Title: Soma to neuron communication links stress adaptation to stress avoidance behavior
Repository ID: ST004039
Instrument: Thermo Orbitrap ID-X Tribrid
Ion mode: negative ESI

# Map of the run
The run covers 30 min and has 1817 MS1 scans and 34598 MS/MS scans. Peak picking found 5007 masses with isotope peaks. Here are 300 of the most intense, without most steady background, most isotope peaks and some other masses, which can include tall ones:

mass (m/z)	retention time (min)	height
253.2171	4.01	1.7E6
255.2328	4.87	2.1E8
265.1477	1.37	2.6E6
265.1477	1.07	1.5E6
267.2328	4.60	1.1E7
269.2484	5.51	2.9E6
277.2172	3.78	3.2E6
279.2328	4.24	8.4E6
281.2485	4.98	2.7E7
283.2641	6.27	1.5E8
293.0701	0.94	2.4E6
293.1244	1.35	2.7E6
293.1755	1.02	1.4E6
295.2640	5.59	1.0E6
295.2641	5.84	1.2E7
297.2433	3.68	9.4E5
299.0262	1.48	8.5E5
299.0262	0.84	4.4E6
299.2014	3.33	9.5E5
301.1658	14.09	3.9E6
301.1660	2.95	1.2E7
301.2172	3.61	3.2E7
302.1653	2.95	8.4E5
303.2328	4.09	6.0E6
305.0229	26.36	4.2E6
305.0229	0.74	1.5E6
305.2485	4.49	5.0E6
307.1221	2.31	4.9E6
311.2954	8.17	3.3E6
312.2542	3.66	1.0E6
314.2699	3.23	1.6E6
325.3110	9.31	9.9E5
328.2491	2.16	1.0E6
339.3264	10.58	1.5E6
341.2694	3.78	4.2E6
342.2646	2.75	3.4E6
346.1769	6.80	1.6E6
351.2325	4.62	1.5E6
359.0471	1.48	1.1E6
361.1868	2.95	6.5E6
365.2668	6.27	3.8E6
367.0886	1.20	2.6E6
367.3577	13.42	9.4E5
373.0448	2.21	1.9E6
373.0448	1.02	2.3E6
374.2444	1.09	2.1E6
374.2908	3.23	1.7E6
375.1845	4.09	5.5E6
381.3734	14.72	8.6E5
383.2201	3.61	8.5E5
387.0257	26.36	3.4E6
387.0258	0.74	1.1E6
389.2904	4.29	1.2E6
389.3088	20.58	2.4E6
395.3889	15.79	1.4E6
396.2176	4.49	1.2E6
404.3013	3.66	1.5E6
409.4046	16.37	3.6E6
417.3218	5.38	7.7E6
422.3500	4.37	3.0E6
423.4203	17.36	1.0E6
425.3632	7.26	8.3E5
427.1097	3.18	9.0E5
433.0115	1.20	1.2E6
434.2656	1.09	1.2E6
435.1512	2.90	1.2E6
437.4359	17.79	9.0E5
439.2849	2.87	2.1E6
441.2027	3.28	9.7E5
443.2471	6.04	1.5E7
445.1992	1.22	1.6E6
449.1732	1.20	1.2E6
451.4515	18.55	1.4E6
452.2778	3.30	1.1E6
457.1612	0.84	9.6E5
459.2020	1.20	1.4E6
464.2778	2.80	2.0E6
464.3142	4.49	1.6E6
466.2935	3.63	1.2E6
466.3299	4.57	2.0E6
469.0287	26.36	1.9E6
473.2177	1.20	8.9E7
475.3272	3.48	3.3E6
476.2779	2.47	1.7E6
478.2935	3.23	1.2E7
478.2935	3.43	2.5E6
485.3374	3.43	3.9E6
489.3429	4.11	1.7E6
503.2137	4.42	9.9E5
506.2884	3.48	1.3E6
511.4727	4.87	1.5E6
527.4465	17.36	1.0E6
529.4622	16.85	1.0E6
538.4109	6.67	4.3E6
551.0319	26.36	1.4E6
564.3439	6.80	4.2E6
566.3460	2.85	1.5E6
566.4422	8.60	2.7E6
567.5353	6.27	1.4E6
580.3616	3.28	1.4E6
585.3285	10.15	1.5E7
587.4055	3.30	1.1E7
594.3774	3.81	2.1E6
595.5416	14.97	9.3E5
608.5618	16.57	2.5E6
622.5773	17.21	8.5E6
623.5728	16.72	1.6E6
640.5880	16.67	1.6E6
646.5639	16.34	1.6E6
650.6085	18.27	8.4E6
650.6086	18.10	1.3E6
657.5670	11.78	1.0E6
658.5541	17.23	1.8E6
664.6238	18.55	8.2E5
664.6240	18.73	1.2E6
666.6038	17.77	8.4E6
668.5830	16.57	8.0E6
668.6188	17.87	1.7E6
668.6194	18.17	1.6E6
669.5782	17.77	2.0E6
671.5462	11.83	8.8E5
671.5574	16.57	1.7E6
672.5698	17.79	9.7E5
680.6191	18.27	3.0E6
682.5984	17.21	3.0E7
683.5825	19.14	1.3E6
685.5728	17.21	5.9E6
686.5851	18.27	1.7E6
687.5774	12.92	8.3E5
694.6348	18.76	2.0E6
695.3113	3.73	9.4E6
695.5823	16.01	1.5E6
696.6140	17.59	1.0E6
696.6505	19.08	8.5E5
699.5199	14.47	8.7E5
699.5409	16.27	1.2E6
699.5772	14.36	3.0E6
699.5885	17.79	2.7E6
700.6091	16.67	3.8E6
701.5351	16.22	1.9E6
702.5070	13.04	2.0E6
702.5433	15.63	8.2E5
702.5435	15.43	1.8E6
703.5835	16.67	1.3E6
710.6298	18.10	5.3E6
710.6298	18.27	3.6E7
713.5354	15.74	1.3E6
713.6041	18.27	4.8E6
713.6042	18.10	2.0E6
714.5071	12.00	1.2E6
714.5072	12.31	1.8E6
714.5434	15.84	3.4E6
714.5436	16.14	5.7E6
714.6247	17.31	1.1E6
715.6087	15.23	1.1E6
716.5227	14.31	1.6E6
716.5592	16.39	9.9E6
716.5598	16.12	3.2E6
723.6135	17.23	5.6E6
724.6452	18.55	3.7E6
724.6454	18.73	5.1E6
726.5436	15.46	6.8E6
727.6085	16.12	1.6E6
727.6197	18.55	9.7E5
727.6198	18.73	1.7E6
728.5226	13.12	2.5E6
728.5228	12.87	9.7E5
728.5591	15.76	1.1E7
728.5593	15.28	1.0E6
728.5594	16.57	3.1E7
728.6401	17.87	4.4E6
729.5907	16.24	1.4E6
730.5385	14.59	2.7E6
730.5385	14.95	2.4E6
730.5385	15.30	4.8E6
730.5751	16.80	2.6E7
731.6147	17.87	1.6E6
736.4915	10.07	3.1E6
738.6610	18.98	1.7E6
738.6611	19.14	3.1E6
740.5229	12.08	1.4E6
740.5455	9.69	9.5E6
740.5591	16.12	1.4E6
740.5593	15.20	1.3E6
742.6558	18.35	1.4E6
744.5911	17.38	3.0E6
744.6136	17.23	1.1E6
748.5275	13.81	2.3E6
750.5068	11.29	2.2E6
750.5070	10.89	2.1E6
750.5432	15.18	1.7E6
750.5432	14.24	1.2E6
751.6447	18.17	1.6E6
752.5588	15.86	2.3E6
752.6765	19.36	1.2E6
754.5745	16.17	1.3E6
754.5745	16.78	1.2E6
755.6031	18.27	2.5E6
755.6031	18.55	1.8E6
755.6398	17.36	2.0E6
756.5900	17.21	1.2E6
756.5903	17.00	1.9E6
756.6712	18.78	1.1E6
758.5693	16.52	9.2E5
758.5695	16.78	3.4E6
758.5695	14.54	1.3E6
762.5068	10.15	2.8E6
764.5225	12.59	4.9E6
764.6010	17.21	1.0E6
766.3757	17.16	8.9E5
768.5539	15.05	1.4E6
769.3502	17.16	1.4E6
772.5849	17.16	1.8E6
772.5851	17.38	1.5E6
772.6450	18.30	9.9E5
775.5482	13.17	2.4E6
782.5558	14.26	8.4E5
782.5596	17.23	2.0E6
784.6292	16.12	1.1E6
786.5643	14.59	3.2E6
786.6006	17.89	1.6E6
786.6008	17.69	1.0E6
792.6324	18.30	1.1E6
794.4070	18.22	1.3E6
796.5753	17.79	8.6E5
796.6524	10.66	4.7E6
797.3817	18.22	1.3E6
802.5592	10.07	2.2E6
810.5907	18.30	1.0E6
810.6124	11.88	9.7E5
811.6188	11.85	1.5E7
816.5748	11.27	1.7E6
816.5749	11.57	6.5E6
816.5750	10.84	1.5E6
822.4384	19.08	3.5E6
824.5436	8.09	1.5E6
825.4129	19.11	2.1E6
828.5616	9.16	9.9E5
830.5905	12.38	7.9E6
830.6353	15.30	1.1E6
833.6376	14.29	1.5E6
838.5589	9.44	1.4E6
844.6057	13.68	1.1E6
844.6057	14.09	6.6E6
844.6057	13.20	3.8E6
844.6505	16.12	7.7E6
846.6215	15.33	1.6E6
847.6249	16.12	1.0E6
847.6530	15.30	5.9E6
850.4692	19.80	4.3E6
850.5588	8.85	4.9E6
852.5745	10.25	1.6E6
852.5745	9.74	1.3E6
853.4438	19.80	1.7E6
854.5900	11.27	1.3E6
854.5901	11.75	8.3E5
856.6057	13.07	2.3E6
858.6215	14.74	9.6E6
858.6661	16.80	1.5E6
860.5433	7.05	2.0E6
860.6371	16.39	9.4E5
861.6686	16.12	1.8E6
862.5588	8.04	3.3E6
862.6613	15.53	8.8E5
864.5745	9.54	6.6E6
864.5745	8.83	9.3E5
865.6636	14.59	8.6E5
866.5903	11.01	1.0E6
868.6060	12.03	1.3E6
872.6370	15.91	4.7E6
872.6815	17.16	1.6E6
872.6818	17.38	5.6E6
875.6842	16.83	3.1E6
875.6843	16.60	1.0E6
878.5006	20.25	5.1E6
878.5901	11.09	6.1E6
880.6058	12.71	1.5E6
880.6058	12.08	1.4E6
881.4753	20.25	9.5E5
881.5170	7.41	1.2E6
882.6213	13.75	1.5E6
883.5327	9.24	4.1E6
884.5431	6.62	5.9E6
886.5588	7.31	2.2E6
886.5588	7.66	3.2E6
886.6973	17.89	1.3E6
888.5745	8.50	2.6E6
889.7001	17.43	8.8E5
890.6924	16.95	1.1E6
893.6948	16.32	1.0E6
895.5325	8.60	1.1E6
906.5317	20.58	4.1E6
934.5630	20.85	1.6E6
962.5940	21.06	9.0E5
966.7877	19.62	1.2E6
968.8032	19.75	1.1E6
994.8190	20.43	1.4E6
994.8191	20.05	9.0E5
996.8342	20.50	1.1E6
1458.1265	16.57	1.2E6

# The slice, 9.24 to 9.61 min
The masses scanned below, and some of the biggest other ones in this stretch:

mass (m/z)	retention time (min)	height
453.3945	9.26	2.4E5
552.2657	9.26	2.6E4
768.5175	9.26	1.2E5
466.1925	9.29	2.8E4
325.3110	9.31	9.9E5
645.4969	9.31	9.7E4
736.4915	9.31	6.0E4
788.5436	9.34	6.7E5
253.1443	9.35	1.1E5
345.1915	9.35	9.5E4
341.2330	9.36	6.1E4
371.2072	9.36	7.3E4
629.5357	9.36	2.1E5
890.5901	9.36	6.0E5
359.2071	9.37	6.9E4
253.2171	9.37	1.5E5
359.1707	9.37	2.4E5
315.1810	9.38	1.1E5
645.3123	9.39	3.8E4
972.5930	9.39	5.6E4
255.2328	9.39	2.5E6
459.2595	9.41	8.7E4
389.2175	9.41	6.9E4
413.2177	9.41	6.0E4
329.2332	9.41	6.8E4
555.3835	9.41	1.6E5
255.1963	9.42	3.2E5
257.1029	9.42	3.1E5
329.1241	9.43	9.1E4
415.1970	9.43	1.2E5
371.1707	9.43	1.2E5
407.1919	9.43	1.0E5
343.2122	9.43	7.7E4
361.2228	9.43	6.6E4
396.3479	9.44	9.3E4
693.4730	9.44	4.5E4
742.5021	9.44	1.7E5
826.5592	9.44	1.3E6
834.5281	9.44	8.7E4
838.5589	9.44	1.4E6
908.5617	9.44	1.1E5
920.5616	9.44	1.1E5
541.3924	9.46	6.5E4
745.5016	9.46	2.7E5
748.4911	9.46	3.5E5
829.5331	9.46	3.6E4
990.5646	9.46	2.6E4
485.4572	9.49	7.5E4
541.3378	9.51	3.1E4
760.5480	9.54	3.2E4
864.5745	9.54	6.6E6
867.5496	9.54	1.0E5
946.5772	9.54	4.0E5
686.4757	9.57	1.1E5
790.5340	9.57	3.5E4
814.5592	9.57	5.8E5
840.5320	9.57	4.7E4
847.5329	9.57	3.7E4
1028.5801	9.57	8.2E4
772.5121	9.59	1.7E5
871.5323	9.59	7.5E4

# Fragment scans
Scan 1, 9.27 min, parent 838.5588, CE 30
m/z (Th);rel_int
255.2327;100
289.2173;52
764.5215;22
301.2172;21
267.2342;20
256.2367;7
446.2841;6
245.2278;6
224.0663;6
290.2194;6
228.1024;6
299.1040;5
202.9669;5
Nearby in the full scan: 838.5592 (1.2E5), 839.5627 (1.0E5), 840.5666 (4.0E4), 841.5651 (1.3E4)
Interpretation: PC 36:5, C44H78NO8P, [M+CH3COO]-; phosphatidylcholine by its class-specific fragments.
Assigned peaks: m/z 764.5215 C43H75NO8P- | m/z 301.2172 C20H29O2- | m/z 289.2173 C19H29O2- | m/z 255.2327 C16H31O2- | m/z 245.2278 C18H29- | m/z 228.1024 C14H14NO2-

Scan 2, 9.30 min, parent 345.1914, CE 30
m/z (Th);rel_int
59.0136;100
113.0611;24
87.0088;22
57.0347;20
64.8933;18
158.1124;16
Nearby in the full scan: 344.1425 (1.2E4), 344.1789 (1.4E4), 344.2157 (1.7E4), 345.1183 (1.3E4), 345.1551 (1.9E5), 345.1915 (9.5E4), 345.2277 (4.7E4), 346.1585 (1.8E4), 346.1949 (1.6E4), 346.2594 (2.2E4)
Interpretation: Composition C17H29O7-; not identified further.
Assigned peaks: m/z 113.0611 C6H9O2- | m/z 87.0088 C3H3O3- | m/z 59.0136 C2H3O2- | m/z 57.0347 C3H5O-

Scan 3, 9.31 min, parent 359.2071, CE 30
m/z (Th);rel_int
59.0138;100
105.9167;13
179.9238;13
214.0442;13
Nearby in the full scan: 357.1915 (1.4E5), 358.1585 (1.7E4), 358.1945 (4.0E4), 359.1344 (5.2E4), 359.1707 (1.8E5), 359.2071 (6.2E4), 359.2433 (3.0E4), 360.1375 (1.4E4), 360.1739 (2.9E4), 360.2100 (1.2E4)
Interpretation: Composition C18H31O7-; not identified further.
Assigned peaks: m/z 59.0138 C2H3O2-

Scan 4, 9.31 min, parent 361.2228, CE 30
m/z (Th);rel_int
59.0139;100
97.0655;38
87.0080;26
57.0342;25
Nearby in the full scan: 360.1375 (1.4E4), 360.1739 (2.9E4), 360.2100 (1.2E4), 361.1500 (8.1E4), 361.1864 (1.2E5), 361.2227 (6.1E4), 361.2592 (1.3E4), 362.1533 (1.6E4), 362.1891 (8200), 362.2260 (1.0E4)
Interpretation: Composition C18H33O7-; not identified further.
Assigned peaks: m/z 97.0655 C6H9O- | m/z 87.0080 C3H3O3- | m/z 59.0139 C2H3O2- | m/z 57.0342 C3H5O-

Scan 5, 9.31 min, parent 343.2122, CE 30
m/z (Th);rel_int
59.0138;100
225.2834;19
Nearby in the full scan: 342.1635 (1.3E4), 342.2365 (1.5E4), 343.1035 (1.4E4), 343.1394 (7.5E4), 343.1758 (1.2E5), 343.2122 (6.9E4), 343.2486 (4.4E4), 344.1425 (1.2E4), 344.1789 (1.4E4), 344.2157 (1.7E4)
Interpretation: Composition C18H31O6-; not identified further. This scan alone may not settle the call. The spectrum may be mixed.
Assigned peaks: m/z 59.0138 C2H3O2-

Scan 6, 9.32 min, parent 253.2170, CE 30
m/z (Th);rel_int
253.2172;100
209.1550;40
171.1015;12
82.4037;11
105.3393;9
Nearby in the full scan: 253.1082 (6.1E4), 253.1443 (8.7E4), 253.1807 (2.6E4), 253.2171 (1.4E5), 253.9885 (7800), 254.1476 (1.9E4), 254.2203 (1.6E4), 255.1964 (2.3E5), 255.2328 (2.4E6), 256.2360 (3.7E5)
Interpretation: Composition C16H29O2-; not identified further. Class: Fatty Acyls. May be an in-source fragment. The spectrum may be mixed.
Assigned peaks: m/z 253.2172 C16H29O2- (precursor) | m/z 209.1550 C13H21O2-

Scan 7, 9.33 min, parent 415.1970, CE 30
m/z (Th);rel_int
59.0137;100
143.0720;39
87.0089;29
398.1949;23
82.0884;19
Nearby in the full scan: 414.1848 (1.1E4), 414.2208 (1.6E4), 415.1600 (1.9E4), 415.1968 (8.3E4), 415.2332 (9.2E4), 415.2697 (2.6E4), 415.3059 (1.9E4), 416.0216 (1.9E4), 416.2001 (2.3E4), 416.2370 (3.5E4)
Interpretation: Composition C20H31O9-; not identified further. This scan alone may not settle the call. The spectrum may be mixed.
Assigned peaks: m/z 398.1949 C20H30O8-• | m/z 143.0720 C7H11O3- | m/z 87.0089 C3H3O3- | m/z 59.0137 C2H3O2-

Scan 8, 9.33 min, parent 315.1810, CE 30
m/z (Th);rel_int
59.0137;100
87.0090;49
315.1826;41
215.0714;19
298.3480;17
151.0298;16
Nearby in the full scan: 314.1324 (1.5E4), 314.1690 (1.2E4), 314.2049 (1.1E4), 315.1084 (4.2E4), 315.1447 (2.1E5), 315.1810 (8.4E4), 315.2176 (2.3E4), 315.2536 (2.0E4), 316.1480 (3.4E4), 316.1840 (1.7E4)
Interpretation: Tentative composition C16H27O6-. The spectrum may be mixed.
Assigned peaks: m/z 315.1826 C16H27O6- (precursor) | m/z 87.0090 C3H3O3- | m/z 59.0137 C2H3O2-

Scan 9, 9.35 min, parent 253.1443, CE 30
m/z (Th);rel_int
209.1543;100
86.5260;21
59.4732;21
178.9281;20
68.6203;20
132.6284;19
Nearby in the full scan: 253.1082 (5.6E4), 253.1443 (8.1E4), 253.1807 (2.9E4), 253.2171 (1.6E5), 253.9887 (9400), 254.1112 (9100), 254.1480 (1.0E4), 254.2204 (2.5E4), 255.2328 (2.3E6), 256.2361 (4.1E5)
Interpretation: Composition C14H21O4-; not identified further. This scan alone may not settle the call. The spectrum may be mixed.

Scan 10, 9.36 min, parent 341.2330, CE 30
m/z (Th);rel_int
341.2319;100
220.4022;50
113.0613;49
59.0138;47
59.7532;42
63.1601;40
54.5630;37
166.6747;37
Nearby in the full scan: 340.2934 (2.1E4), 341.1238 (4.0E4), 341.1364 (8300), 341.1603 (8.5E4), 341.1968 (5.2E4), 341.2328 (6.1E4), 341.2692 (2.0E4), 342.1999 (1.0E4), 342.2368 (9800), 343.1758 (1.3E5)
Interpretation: Composition C19H33O5-; not identified further. This scan alone may not settle the call. Some main peaks are unassigned, so the spectrum may be mixed. The spectrum may be mixed.

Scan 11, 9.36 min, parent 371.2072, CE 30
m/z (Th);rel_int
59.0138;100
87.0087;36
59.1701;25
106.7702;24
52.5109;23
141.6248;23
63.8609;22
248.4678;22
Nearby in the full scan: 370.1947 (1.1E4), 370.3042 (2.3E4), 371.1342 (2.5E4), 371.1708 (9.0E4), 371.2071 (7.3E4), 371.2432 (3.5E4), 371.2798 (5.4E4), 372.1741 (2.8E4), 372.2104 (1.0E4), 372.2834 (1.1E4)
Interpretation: Tentative composition C19H31O7-. Some main peaks are unassigned, so the spectrum may be mixed. The spectrum may be mixed.

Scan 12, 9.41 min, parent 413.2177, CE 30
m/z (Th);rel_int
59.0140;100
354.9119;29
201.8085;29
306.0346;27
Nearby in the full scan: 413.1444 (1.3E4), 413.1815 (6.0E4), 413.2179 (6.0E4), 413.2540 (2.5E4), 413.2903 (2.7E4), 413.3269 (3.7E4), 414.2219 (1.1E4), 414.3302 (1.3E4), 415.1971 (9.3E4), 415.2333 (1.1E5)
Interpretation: Tentative composition C21H33O8-. This scan alone may not settle the call. The spectrum may be mixed.
Assigned peaks: m/z 59.0140 C2H3O2-

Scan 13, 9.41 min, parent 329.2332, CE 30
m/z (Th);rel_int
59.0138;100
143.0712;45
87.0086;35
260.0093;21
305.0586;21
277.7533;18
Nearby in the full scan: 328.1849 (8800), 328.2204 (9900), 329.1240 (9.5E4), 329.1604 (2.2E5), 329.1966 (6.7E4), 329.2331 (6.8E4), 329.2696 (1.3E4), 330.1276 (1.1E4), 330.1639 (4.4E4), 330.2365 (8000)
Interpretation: Tentative composition C18H33O5-. The spectrum may be mixed.
Assigned peaks: m/z 143.0712 C7H11O3- | m/z 87.0086 C3H3O3- | m/z 59.0138 C2H3O2-

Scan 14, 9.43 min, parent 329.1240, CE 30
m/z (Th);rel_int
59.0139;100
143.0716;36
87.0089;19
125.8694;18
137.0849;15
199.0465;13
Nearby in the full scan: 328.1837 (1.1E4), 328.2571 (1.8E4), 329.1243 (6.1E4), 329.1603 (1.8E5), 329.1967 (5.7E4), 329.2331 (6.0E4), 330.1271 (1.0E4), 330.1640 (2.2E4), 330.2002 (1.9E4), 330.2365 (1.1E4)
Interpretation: Composition C15H21O8-; not identified further. This scan alone may not settle the call. The spectrum may be mixed.
Assigned peaks: m/z 199.0465 C5H11O8- | m/z 143.0716 C7H11O3- | m/z 87.0089 C3H3O3- | m/z 59.0139 C2H3O2-

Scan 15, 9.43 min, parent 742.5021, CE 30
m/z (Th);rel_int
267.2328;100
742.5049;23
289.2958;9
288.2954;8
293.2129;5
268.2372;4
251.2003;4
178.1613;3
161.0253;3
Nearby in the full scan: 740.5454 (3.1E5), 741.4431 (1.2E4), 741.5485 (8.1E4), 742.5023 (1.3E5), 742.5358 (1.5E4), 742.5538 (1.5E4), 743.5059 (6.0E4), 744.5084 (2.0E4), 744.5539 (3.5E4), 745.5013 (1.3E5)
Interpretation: Tentative composition C40H73NO9P-.
Assigned peaks: m/z 742.5049 C40H73NO9P- (precursor) | m/z 293.2129 C18H29O3- | m/z 267.2328 C17H31O2-

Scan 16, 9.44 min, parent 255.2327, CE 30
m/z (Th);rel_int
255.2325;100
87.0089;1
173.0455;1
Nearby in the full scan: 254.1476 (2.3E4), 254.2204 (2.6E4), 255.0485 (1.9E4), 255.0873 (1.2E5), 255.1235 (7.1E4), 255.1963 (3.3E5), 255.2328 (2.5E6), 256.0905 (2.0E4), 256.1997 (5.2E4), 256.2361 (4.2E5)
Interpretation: Tentative composition C16H31O2-. This scan alone may not settle the call.

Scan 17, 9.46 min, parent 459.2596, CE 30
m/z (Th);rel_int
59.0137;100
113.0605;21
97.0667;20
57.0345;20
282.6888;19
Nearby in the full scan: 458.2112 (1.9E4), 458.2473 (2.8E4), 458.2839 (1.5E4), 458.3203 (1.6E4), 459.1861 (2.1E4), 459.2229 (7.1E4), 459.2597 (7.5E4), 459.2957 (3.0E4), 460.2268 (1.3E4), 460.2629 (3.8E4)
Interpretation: Composition C23H39O9-; not identified further. This scan alone may not settle the call. The spectrum may be mixed.
Assigned peaks: m/z 113.0605 C6H9O2- | m/z 97.0667 C6H9O- | m/z 59.0137 C2H3O2- | m/z 57.0345 C3H5O-

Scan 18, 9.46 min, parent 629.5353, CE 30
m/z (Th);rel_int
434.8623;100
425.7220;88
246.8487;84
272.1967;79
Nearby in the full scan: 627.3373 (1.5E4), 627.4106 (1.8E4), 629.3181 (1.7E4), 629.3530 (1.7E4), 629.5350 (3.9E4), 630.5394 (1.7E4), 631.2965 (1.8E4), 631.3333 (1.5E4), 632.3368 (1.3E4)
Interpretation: Reads as inorganic or metal-containing ion.

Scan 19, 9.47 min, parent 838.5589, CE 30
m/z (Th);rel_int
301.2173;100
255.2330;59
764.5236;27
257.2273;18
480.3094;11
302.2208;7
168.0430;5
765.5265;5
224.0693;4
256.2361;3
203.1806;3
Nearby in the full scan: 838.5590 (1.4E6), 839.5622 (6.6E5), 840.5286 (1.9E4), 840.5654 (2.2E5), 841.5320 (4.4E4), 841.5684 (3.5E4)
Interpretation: [M+CH3COO]- of PC 16:0_20:5, C44H78NO8P (rule-based lipid annotation). Chain lengths come from the fragments; sn-positions and double-bond positions are open.
Assigned peaks: m/z 764.5236 C43H75NO8P- | m/z 480.3094 C23H47NO7P- | m/z 301.2173 C20H29O2- | m/z 257.2273 C19H29- | m/z 255.2330 C16H31O2- | m/z 168.0430 C4H11NO4P-

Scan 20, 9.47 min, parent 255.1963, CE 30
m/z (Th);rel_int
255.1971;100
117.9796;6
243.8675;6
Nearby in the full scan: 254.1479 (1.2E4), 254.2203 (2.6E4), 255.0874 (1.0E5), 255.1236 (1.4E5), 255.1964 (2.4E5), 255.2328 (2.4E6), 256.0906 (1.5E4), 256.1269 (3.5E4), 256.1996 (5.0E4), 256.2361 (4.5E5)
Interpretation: Tentative composition C15H27O3-. This scan alone may not settle the call. The spectrum may be mixed.

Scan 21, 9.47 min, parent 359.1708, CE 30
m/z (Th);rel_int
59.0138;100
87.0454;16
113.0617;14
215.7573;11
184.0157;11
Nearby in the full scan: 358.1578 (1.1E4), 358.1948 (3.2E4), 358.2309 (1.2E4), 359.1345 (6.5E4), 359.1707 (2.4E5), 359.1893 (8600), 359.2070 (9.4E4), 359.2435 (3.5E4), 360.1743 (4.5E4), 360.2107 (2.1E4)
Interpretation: Tentative composition C17H27O8-.
Assigned peaks: m/z 113.0617 C6H9O2- | m/z 87.0454 C4H7O2- | m/z 59.0138 C2H3O2-

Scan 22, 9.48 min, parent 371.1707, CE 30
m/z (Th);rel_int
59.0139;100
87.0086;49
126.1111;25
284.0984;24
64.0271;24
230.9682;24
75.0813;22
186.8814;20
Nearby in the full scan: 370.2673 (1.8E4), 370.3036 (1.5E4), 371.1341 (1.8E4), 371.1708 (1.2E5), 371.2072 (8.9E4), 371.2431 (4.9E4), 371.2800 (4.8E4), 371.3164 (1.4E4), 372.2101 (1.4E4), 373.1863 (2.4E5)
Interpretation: Tentative composition C18H27O8-. The spectrum may be mixed.
Assigned peaks: m/z 87.0086 C3H3O3- | m/z 75.0813 C4H11O- | m/z 59.0139 C2H3O2-

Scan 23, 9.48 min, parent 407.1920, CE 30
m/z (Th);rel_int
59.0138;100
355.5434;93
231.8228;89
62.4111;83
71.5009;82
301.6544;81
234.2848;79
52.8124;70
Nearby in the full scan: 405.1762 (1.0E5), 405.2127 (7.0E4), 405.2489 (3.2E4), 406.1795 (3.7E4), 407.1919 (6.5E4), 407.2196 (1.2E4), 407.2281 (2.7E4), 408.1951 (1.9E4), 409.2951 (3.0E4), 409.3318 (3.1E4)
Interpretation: Tentative composition C18H31O10-. This ion alone may not settle the call. Some main peaks are unassigned, so the spectrum may be mixed.

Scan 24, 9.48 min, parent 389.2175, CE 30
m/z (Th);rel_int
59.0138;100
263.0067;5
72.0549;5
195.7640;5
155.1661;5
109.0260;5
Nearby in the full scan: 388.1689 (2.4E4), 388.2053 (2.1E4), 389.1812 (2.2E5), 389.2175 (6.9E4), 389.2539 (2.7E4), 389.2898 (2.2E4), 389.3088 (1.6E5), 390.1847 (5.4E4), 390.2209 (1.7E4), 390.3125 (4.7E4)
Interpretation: Tentative composition C19H33O8-. The spectrum may be mixed.
Assigned peaks: m/z 59.0138 C2H3O2-

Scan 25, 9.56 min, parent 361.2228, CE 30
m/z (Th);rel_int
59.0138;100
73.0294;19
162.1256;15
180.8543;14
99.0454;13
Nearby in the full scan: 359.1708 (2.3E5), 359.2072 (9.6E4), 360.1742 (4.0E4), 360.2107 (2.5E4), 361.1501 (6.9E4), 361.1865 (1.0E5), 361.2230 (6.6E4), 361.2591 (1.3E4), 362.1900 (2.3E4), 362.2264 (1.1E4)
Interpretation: Composition C18H33O7-; not identified further.
Assigned peaks: m/z 99.0454 C5H7O2- | m/z 73.0294 C3H5O2- | m/z 59.0138 C2H3O2-

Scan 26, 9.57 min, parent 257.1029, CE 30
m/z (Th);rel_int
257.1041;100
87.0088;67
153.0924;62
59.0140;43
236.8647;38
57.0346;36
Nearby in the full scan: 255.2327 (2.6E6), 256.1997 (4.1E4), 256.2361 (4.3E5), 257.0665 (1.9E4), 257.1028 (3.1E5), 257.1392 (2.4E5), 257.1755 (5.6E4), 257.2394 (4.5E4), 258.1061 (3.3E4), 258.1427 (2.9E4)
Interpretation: Composition C12H17O6-; not identified further.
Assigned peaks: m/z 257.1041 C12H17O6- (precursor) | m/z 153.0924 C9H13O2- | m/z 87.0088 C3H3O3- | m/z 59.0140 C2H3O2- | m/z 57.0346 C3H5O-

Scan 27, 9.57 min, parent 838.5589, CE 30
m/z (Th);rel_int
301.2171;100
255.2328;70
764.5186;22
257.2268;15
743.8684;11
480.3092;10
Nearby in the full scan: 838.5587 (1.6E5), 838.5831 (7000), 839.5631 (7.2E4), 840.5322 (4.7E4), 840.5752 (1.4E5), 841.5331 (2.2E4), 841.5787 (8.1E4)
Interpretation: Composition C46H81NO10P-; not identified further. Class: Glycerophospholipids.
Assigned peaks: m/z 480.3092 C23H47NO7P- | m/z 301.2171 C20H29O2- | m/z 257.2268 C19H29- | m/z 255.2328 C16H31O2-

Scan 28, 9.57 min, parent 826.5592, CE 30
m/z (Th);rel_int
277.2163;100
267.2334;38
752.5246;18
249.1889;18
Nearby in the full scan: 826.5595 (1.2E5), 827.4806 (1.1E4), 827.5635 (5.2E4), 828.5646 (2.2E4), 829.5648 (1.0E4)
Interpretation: Composition C45H81NO10P-; not identified further. Class: Glycerophospholipids.
Assigned peaks: m/z 752.5246 C42H75NO8P- | m/z 277.2163 C18H29O2- | m/z 267.2334 C17H31O2-

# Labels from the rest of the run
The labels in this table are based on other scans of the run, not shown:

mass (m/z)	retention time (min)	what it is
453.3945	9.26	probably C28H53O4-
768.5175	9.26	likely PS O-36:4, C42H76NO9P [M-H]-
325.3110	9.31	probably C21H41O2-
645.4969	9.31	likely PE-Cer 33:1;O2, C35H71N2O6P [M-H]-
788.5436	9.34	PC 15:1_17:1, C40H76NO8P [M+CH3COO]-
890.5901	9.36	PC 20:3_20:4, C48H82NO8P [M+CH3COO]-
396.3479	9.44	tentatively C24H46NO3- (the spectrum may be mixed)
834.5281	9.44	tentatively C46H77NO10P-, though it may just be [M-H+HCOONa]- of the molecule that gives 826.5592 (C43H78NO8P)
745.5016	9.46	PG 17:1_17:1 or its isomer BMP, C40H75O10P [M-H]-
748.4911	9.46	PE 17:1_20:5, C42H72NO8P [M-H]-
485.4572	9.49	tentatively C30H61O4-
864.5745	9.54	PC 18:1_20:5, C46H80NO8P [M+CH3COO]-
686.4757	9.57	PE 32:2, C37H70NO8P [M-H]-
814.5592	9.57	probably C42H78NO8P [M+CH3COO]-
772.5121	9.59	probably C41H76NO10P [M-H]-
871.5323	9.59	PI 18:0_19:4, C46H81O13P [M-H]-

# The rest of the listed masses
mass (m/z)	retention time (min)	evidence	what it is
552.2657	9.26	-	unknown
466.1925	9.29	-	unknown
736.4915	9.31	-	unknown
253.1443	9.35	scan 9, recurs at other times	probably C14H21O4- (the spectrum may be mixed) (perhaps background, or a peak's tail)
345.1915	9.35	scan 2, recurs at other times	C17H29O7- (perhaps background, or a peak's tail)
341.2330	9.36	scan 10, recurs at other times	probably C19H33O5- (the spectrum may be mixed) (perhaps background, or a peak's tail)
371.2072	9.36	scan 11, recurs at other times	tentatively C19H31O7- (the spectrum may be mixed) (perhaps background, or a peak's tail)
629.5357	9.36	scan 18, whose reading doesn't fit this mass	unknown
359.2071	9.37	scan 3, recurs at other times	C18H31O7- (perhaps background, or a peak's tail)
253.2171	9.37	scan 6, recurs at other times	C16H29O2- (the spectrum may be mixed) (perhaps background, or a peak's tail)
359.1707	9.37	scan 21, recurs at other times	tentatively C17H27O8- (perhaps background, or a peak's tail)
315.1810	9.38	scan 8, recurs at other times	tentatively C16H27O6- (the spectrum may be mixed) (perhaps background, or a peak's tail)
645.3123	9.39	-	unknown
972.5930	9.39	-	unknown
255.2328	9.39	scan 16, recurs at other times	tentatively C16H31O2- (perhaps background, or a peak's tail)
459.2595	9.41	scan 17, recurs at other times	probably C23H39O9- (the spectrum may be mixed) (perhaps background, or a peak's tail)
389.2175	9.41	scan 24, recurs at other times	tentatively C19H33O8- (the spectrum may be mixed) (perhaps background, or a peak's tail)
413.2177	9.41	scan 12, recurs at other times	tentatively C21H33O8- (the spectrum may be mixed) (perhaps background, or a peak's tail)
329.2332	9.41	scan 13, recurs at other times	tentatively C18H33O5- (the spectrum may be mixed) (perhaps background, or a peak's tail)
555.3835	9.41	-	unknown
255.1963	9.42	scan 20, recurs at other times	tentatively C15H27O3- (the spectrum may be mixed) (perhaps background, or a peak's tail)
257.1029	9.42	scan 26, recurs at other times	C12H17O6- (perhaps background, or a peak's tail)
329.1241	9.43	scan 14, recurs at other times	probably C15H21O8- (the spectrum may be mixed) (perhaps background, or a peak's tail)
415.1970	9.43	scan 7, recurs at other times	probably C20H31O9- (the spectrum may be mixed) (perhaps background, or a peak's tail)
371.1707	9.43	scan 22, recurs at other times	tentatively C18H27O8- (the spectrum may be mixed) (perhaps background, or a peak's tail)
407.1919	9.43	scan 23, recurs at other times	tentatively C18H31O10- (the spectrum may be mixed) (perhaps background, or a peak's tail)
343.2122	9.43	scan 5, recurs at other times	probably C18H31O6- (the spectrum may be mixed) (perhaps background, or a peak's tail)
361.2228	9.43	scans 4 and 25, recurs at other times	C18H33O7- (perhaps background, or a peak's tail)
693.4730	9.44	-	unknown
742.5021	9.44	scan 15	tentatively C40H73NO9P-
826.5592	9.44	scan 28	C45H81NO10P-, which with 829.5331 fits [M+CH3COO]- of C43H78NO8P
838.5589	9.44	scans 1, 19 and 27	PC 36:5, C44H78NO8P [M+CH3COO]-
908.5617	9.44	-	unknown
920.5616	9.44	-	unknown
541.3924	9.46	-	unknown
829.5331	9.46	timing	probably [M+NO3]- of the molecule that gives 826.5592 (C43H78NO8P)
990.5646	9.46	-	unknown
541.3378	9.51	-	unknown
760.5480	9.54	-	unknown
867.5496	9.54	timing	probably [M+NO3]- of the molecule that gives 864.5745 (PC 18:1_20:5)
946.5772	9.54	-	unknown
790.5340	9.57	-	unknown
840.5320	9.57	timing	probably [M+Cl]- of the molecule that gives 864.5745 (PC 18:1_20:5)
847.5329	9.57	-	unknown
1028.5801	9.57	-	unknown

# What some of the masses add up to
- At 9.44 min, 2 masses probably come from one molecule, C43H78NO8P: 826.5592 [M+CH3COO]- and 829.5331 [M+NO3]-.
- At 9.54 min, 3 masses probably come from one molecule, PC 18:1_20:5 (C46H80NO8P): 864.5745 [M+CH3COO]-, 840.5320 [M+Cl]- and 867.5496 [M+NO3]-.